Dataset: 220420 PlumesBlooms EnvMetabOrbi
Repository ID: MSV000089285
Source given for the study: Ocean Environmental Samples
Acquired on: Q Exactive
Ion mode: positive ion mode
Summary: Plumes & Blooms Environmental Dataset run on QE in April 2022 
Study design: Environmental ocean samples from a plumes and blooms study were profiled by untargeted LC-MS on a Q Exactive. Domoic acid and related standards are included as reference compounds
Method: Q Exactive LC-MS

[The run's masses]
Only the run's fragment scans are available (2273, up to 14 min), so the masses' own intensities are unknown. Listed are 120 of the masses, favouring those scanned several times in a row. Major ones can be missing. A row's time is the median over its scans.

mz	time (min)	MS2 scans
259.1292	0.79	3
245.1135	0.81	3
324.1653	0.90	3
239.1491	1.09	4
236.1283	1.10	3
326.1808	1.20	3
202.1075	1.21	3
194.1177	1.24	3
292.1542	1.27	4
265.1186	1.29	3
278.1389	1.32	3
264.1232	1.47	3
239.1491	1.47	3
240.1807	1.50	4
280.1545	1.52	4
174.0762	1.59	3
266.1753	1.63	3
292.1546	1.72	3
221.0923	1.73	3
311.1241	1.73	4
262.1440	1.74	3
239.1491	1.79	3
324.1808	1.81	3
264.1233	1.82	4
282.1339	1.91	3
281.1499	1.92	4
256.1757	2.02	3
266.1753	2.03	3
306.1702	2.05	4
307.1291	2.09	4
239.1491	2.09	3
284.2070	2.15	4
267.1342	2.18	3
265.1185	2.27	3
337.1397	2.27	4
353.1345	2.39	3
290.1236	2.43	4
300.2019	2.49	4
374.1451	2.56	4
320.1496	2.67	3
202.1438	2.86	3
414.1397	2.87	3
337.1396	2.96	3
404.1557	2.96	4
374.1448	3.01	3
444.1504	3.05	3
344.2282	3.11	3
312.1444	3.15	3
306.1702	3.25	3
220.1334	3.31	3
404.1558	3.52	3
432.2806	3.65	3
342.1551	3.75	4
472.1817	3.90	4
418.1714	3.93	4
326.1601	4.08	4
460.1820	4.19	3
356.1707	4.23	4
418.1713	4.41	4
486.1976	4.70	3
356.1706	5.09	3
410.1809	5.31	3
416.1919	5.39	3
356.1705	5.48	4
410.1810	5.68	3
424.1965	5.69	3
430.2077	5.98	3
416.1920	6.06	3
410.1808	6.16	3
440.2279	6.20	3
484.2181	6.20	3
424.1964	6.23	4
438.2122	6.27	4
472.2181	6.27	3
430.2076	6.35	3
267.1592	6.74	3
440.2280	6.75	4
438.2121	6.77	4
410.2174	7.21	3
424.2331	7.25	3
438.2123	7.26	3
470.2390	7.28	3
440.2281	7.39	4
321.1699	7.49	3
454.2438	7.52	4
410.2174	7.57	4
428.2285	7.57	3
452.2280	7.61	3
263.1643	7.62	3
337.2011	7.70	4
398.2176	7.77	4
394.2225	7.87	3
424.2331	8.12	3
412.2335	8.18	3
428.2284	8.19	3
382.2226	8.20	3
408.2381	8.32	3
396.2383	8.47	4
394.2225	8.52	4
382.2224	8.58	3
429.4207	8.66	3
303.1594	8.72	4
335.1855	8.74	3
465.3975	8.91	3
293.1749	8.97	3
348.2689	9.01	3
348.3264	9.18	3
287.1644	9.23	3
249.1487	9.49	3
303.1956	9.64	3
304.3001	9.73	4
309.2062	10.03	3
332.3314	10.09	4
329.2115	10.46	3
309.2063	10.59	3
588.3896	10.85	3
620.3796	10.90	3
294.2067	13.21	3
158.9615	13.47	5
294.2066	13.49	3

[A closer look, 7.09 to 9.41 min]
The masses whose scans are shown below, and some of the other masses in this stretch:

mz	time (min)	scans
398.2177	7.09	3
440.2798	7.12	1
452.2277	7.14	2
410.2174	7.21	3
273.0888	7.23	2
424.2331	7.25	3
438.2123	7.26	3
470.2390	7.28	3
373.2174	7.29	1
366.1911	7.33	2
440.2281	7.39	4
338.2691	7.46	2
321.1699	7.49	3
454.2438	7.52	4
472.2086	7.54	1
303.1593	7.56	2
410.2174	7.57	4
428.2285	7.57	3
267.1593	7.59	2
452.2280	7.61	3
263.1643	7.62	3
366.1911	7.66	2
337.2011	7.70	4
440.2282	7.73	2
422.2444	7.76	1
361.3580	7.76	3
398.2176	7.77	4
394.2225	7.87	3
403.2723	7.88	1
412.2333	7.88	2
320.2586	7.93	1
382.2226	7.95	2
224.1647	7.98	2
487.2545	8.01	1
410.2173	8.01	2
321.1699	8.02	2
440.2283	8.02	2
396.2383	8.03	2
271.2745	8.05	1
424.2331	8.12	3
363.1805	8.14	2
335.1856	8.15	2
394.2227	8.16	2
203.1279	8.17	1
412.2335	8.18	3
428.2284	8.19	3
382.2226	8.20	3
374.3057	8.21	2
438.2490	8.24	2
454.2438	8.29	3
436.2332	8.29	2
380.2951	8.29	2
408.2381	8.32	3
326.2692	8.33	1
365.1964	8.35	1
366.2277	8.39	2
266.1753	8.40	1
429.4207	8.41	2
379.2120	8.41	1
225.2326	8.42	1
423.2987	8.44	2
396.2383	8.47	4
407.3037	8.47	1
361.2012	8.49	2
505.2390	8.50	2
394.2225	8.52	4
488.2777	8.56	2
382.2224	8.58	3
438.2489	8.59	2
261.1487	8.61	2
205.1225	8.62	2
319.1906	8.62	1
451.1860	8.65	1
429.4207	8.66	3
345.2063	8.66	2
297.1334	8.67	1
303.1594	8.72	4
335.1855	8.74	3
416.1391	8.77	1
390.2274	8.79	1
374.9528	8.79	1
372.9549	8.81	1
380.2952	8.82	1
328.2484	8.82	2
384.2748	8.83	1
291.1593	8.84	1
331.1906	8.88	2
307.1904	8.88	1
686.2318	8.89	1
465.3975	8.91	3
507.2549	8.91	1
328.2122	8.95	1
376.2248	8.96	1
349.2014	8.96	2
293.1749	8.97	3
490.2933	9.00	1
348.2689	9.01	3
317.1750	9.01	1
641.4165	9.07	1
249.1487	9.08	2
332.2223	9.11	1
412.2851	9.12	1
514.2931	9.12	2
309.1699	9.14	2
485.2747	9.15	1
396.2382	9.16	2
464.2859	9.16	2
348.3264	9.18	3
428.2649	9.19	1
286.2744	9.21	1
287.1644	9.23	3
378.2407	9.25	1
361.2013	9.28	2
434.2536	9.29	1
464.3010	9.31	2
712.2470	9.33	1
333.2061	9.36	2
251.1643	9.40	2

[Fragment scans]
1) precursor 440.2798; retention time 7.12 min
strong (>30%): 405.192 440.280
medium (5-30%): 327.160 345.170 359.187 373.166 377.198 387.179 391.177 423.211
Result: No confident formula. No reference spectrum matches.

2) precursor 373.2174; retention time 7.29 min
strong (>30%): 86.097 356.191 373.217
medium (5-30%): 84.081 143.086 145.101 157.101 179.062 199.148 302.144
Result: Losses from the precursor: NH3 to 356.191. Fragments with one fitting formula: 157.101 C12H13+, 145.101 C11H13+, 143.086 C11H11+, 86.097 C5H12N+, 84.081 C5H10N+. Commonly read as 86.097 (leucine or isoleucine immonium), 84.081 (lysine or pipecolate immonium), though other structures fit. No confident formula. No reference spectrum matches.

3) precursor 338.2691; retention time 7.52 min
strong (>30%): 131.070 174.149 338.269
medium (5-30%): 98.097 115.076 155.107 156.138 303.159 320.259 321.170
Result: Losses from the precursor: H2O to 320.259. Assigned product ions: 174.149 C9H20NO2+, 155.107 C9H15O2+, 131.070 C6H11O3+. Likely formula C20H35NO3 ([M+H]+, ion C20H36NO3+).

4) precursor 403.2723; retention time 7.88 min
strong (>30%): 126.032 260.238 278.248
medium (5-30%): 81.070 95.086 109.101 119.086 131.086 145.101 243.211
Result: Fragments with one fitting formula: 145.101 C11H13+, 131.086 C10H11+, 109.101 C8H13+, 95.086 C7H11+, 81.070 C6H9+. Candidate ion formulas, none certain: C20H40N2O4P+, score 0.11. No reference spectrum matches.

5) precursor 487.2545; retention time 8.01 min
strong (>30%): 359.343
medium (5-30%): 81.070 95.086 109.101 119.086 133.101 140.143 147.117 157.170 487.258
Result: Fragments with one fitting formula: 147.117 C11H15+, 140.143 C9H18N+, 133.101 C10H13+, 95.086 C7H11+, 81.070 C6H9+. No confident formula. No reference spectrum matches.

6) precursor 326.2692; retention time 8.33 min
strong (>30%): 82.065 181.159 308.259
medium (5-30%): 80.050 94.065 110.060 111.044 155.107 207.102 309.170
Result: Ion formula C19H36NO3+; adduct and structure open.

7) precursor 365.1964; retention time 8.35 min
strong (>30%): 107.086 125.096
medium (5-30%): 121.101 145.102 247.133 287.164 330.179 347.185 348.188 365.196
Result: Peaks explained: 347.185 C20H27O5+, 287.164 C18H23O3+, 247.133 C15H19O3+, 125.096 C8H13O+, 121.101 C9H13+, 107.086 C8H11+. Ion formula C20H29O6+; adduct and structure open.

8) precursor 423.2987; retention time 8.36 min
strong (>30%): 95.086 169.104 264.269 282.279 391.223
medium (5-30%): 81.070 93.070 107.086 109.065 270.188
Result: Losses from the precursor: C2H8NO4P to 282.279. [M+H]+ of C20H43N2O5P; a weak lead is Sphingosyl PE (d18:1), CCCCCCCCCCCCCC=CC(O)C(N)COP(=O)(O)OCCN or something close to it. This scan alone may not settle the call.

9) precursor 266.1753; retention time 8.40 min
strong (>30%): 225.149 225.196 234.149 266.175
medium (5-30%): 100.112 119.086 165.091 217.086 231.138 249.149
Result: Ion formula C15H24NO3+; adduct and structure open.

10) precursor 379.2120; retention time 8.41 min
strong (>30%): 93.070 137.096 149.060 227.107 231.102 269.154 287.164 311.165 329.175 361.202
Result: Ion formula C21H31O6+; adduct and structure open.

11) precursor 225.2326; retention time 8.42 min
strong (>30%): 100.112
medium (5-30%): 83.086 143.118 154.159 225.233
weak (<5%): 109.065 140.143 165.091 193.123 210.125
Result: Peaks explained: 154.159 C10H20N+, 100.112 C6H14N+, 83.086 C6H11+. Ion formula C14H29N2+; adduct and structure open.

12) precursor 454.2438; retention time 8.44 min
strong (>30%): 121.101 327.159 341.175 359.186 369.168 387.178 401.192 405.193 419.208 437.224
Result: Peaks explained: 419.208 C23H31O7+, 359.186 C21H27O5+, 341.175 C21H25O4+, 327.159 C20H23O4+, 121.101 C9H13+. Likely formula C23H32O8 ([M+NH4]+, ion C23H36NO8+). Class: Prenol lipids.

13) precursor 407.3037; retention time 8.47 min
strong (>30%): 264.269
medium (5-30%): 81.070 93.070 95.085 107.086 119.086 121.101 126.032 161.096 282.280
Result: Fragments with one fitting formula: 121.101 C9H13+, 119.086 C9H11+, 107.086 C8H11+, 93.070 C7H9+, 81.070 C6H9+. No confident formula. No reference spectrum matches.

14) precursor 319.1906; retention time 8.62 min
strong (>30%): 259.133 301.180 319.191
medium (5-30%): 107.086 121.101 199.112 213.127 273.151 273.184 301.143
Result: Assigned ions: 301.180 C19H25O3+, 259.133 C16H19O3+, 213.127 C15H17O+. Ion formula C19H27O4+; adduct and structure open.

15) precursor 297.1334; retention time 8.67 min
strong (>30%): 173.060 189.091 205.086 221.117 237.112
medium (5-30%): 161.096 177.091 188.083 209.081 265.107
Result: Assigned ions: 237.112 C13H17O4+, 221.117 C13H17O3+, 205.086 C12H13O3+. Likely formula C15H20O6 ([M+H]+, ion C15H21O6+).

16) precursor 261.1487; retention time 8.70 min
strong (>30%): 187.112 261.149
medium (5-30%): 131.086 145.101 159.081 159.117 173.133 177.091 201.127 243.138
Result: Peaks explained: 201.127 C14H17O+, 187.112 C13H15O+. Ion formula C16H21O3+; adduct and structure open.

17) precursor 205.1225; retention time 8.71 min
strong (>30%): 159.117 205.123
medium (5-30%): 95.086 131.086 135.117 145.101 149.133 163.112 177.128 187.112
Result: Ion formula C13H17O2+; adduct and structure open.

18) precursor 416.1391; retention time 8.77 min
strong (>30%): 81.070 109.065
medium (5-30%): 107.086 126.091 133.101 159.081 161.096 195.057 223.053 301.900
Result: Likely formula C20H27Cl2NO4 ([M+H]+, ion C20H28Cl2NO4+). This scan alone may not settle the call.

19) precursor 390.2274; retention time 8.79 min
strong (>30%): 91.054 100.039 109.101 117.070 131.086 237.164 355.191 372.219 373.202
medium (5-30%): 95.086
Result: Losses from the precursor: NH3 to 373.202, H2O + NH3 to 355.191. Fragments: 373.202 C22H29O5+, 131.086 C10H11+, 117.070 C9H9+, 100.039 C4H6NO2+. Ion formula C22H32NO5+; adduct and structure open.

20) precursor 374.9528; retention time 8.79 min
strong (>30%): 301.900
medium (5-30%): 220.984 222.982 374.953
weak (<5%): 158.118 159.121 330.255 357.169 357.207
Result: Candidate ion formulas, none certain: C16H9BrClN2O2+, score 0.48. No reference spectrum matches.

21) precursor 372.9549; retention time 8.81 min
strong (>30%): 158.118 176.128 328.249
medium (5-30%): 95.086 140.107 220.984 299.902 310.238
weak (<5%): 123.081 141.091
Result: Tentative composition C13H15Br2N2O+. Much of the strong signal is not assigned to this ion.

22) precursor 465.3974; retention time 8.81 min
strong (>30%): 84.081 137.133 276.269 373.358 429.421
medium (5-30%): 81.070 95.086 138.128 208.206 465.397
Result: Losses from the precursor: HCl to 429.421. Fragments with one fitting formula: 138.128 C9H16N+, 137.133 C10H17+, 95.086 C7H11+, 84.081 C5H10N+, 81.070 C6H9+. Commonly read as 84.081 (lysine or pipecolate immonium), though other structures fit. No confident formula. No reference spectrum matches.

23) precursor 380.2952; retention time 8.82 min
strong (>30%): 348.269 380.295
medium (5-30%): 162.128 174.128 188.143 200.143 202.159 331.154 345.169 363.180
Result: Losses from the precursor: CH4O to 348.269. Assigned ions: 348.269 C25H34N+, 200.143 C14H18N+, 162.128 C11H16N+. Tentative composition C26H38NO+.

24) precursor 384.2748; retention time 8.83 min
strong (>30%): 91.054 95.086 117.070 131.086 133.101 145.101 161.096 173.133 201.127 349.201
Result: Likely formula C21H34O5 ([M+NH4]+, ion C21H38NO5+). This scan alone may not settle the call.

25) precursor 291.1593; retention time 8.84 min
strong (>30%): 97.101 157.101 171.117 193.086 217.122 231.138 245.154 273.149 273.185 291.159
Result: Losses from the precursor: H2O to 273.149, CH2O2 to 245.154, C2H4O2 to 231.138. Fragments: 231.138 C15H19O2+, 97.101 C7H13+. Ion formula C17H23O4+; adduct and structure open.

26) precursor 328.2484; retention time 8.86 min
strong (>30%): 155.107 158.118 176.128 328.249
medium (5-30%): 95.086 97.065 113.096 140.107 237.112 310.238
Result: Ion formula C18H34NO4+; adduct and structure open.

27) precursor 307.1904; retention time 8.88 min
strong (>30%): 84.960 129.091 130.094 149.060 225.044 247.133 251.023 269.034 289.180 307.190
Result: Losses from the precursor: H2O to 289.180. Ion formula C18H27O4+; adduct and structure open.

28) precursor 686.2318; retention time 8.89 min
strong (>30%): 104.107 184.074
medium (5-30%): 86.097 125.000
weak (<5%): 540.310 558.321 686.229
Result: Fragments with one fitting formula: 104.107 C5H14NO+, 86.097 C5H12N+. Commonly read as 104.107 (choline), though other structures fit. No confident formula. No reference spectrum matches.

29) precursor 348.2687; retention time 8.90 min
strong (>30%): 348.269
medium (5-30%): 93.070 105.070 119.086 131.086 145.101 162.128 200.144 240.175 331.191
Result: Tentative composition C25H34N+.

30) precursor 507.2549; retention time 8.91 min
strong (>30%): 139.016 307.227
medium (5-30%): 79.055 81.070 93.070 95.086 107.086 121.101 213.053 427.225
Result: Fragments with one fitting formula: 121.101 C9H13+, 95.086 C7H11+, 93.070 C7H9+, 81.070 C6H9+, 79.055 C6H7+. No confident formula. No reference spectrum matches.

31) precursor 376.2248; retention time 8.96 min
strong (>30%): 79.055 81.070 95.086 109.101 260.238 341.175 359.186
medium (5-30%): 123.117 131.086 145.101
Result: Tentative composition C18H35NO5P+.

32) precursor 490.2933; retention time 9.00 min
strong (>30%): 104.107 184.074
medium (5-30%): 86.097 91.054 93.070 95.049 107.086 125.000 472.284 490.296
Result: lysophosphatidylcholine; LPC 16:3; C24H44NO7P; [M+H]+.

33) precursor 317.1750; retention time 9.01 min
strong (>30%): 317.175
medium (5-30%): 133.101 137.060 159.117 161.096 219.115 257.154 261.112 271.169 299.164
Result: Ion formula C19H25O4+; adduct and structure open.

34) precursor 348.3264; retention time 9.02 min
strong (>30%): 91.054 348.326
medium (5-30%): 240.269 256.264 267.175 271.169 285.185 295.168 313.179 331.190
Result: Assigned ions: 256.264 C16H34NO+, 240.269 C16H34N+, 91.054 C7H7+. Ion formula C23H42NO+; adduct and structure open. Class: Benzene and substituted derivatives.

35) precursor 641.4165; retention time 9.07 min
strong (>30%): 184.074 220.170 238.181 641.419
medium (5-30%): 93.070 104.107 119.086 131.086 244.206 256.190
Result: Fragments with one fitting formula: 131.086 C10H11+, 119.086 C9H11+, 104.107 C5H14NO+, 93.070 C7H9+. Commonly read as 104.107 (choline), though other structures fit. Candidate ion formulas, none certain: C37H57N2O7+, score 0.46. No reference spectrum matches.

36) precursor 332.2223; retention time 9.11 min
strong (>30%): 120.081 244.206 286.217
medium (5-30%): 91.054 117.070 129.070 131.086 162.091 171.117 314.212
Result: Assigned product ions: 286.217 C19H28NO+, 244.206 C17H26N+, 131.086 C10H11+, 120.081 C8H10N+. Ion formula C20H30NO3+; adduct and structure open.

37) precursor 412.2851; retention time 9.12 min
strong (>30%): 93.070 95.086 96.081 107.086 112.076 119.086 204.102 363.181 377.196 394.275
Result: Ion formula C26H38NO3+; adduct and structure open.

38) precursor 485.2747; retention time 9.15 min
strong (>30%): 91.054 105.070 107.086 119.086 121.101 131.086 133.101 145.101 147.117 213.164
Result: Fragments: 213.164 C16H21+, 133.101 C10H13+. Tentatively the lipid MGMG 16:4 (C25H40O9, [M+H]+).

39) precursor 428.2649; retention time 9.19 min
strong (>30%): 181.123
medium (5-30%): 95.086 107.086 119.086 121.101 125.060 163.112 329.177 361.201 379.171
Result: Peaks explained: 361.201 C21H29O5+, 181.123 C11H17O2+, 163.112 C11H15O+. Likely formula C22H34O7 ([M+NH4]+, ion C22H38NO7+).

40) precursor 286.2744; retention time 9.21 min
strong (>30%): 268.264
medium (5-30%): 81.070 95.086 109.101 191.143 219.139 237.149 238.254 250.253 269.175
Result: Likely formula C17H35NO2 ([M+H]+, ion C17H36NO2+).

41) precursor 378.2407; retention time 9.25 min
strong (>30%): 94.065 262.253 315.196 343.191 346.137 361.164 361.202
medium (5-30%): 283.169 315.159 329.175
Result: Ion formula C18H37NO5P+; adduct and structure open. This scan alone may not settle the call.

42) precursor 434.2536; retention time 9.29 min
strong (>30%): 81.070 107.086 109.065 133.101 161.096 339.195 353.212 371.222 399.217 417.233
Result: Losses from the precursor: H2O + NH3 to 399.217. Tentative composition C24H36NO6+.

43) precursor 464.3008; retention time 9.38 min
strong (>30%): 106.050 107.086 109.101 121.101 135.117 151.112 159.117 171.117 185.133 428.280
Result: Ion formula C26H42NO6+; adduct and structure open.

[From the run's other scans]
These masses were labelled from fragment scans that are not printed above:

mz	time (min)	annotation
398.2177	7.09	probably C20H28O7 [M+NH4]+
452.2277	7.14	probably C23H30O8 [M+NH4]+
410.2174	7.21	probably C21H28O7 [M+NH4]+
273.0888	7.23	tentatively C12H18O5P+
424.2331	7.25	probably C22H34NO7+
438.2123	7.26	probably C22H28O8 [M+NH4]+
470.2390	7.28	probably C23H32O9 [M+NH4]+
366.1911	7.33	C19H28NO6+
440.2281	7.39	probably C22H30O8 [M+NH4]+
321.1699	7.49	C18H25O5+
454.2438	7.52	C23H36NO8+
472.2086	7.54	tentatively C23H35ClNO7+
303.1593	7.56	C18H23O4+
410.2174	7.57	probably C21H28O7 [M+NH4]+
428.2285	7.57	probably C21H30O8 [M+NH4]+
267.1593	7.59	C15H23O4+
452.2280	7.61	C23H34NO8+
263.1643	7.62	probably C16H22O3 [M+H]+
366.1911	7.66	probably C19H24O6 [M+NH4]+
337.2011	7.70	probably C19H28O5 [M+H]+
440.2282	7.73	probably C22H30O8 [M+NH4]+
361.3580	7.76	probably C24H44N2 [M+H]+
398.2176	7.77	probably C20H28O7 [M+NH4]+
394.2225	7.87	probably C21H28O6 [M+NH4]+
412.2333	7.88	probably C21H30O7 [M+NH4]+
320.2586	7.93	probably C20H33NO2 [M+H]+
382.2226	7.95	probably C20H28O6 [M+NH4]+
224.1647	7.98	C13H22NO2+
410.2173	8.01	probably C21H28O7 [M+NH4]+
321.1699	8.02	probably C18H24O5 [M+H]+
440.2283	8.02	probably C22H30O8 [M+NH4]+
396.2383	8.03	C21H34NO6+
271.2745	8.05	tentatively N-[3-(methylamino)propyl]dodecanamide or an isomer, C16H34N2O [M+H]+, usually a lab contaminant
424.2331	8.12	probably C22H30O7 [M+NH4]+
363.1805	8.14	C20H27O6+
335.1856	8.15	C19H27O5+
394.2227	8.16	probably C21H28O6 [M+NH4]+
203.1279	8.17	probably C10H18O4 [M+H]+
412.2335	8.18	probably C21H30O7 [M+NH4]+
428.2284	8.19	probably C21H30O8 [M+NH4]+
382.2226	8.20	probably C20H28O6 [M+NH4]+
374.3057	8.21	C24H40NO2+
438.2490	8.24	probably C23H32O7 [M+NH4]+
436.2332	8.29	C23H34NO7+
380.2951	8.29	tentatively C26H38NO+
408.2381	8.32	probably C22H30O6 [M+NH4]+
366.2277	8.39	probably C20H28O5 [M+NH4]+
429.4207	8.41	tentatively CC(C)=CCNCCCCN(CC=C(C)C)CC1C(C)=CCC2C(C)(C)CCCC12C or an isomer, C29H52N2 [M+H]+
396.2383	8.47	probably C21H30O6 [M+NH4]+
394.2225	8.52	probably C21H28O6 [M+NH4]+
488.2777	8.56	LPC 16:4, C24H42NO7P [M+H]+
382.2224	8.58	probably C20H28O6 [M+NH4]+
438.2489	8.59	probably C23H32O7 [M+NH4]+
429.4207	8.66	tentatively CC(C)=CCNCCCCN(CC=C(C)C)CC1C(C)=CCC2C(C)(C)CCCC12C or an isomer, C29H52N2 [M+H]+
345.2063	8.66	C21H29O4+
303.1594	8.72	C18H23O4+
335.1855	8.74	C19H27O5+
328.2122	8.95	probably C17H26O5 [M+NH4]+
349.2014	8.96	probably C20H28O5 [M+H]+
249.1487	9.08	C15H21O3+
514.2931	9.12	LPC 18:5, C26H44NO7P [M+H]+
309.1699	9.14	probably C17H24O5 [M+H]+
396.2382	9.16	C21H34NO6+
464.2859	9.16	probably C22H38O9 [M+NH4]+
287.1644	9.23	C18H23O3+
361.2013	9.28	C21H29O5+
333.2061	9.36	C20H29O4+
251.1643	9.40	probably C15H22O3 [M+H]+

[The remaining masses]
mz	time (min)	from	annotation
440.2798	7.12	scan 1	unknown
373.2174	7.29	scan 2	unknown
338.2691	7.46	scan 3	probably C20H35NO3 [M+H]+
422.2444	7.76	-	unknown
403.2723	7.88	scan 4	unknown
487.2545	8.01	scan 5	unknown
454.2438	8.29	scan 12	probably C23H32O8 [M+NH4]+
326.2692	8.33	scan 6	C19H36NO3+
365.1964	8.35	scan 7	C20H29O6+
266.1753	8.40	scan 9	C15H24NO3+
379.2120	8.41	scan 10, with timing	probably [M+H]+ of the molecule that gives 396.2383 (C21H30O6)
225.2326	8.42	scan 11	C14H29N2+
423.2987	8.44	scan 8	tentatively Sphingosyl PE (d18:1) or an isomer, C20H43N2O5P [M+H]+
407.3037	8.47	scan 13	unknown
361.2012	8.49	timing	probably [M+H-H2O]+ of the molecule that gives 396.2383 (C21H30O6)
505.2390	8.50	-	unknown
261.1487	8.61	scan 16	C16H21O3+
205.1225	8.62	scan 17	C13H17O2+
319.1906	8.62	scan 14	C19H27O4+
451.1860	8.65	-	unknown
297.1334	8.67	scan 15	probably C15H20O6 [M+H]+
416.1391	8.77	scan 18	probably C20H27Cl2NO4 [M+H]+
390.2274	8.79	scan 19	C22H32NO5+
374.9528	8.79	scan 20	unknown
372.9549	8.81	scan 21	tentatively C13H15Br2N2O+ (the spectrum may be mixed)
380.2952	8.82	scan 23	tentatively C26H38NO+
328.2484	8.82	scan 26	C18H34NO4+
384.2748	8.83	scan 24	probably C21H34O5 [M+NH4]+
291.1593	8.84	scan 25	C17H23O4+
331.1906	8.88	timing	probably [M+H-H2O]+ of the molecule that gives 349.2014 (C20H28O5)
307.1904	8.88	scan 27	C18H27O4+
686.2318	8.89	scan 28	unknown
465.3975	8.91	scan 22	unknown
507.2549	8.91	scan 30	unknown
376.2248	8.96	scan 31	tentatively C18H35NO5P+
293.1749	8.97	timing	probably [M+H-H2O]+ of the molecule that gives 328.2122 (C17H26O5)
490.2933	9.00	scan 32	LPC 16:3, C24H44NO7P [M+H]+
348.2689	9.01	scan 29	tentatively C25H34N+
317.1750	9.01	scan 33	C19H25O4+
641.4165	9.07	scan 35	unknown
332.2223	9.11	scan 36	C20H30NO3+
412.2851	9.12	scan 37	C26H38NO3+
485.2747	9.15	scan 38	tentatively MGMG 16:4, C25H40O9 [M+H]+
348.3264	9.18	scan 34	C23H42NO+
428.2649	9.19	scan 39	probably C22H34O7 [M+NH4]+
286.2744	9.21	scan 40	probably C17H35NO2 [M+H]+
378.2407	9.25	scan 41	probably C18H37NO5P+
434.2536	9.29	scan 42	tentatively C24H36NO6+
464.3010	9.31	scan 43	C26H42NO6+
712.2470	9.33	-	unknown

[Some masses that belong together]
- At 8.47 min, 3 masses probably come from one molecule, C21H30O6: 396.2383 [M+NH4]+, 379.2120 [M+H]+ and 361.2012 [M+H-H2O]+.
- At 8.95 min, 2 masses probably come from one molecule, C17H26O5: 328.2122 [M+NH4]+ and 293.1749 [M+H-H2O]+.
- At 8.96 min, 2 masses probably come from one molecule, C20H28O5: 349.2014 [M+H]+ and 331.1906 [M+H-H2O]+.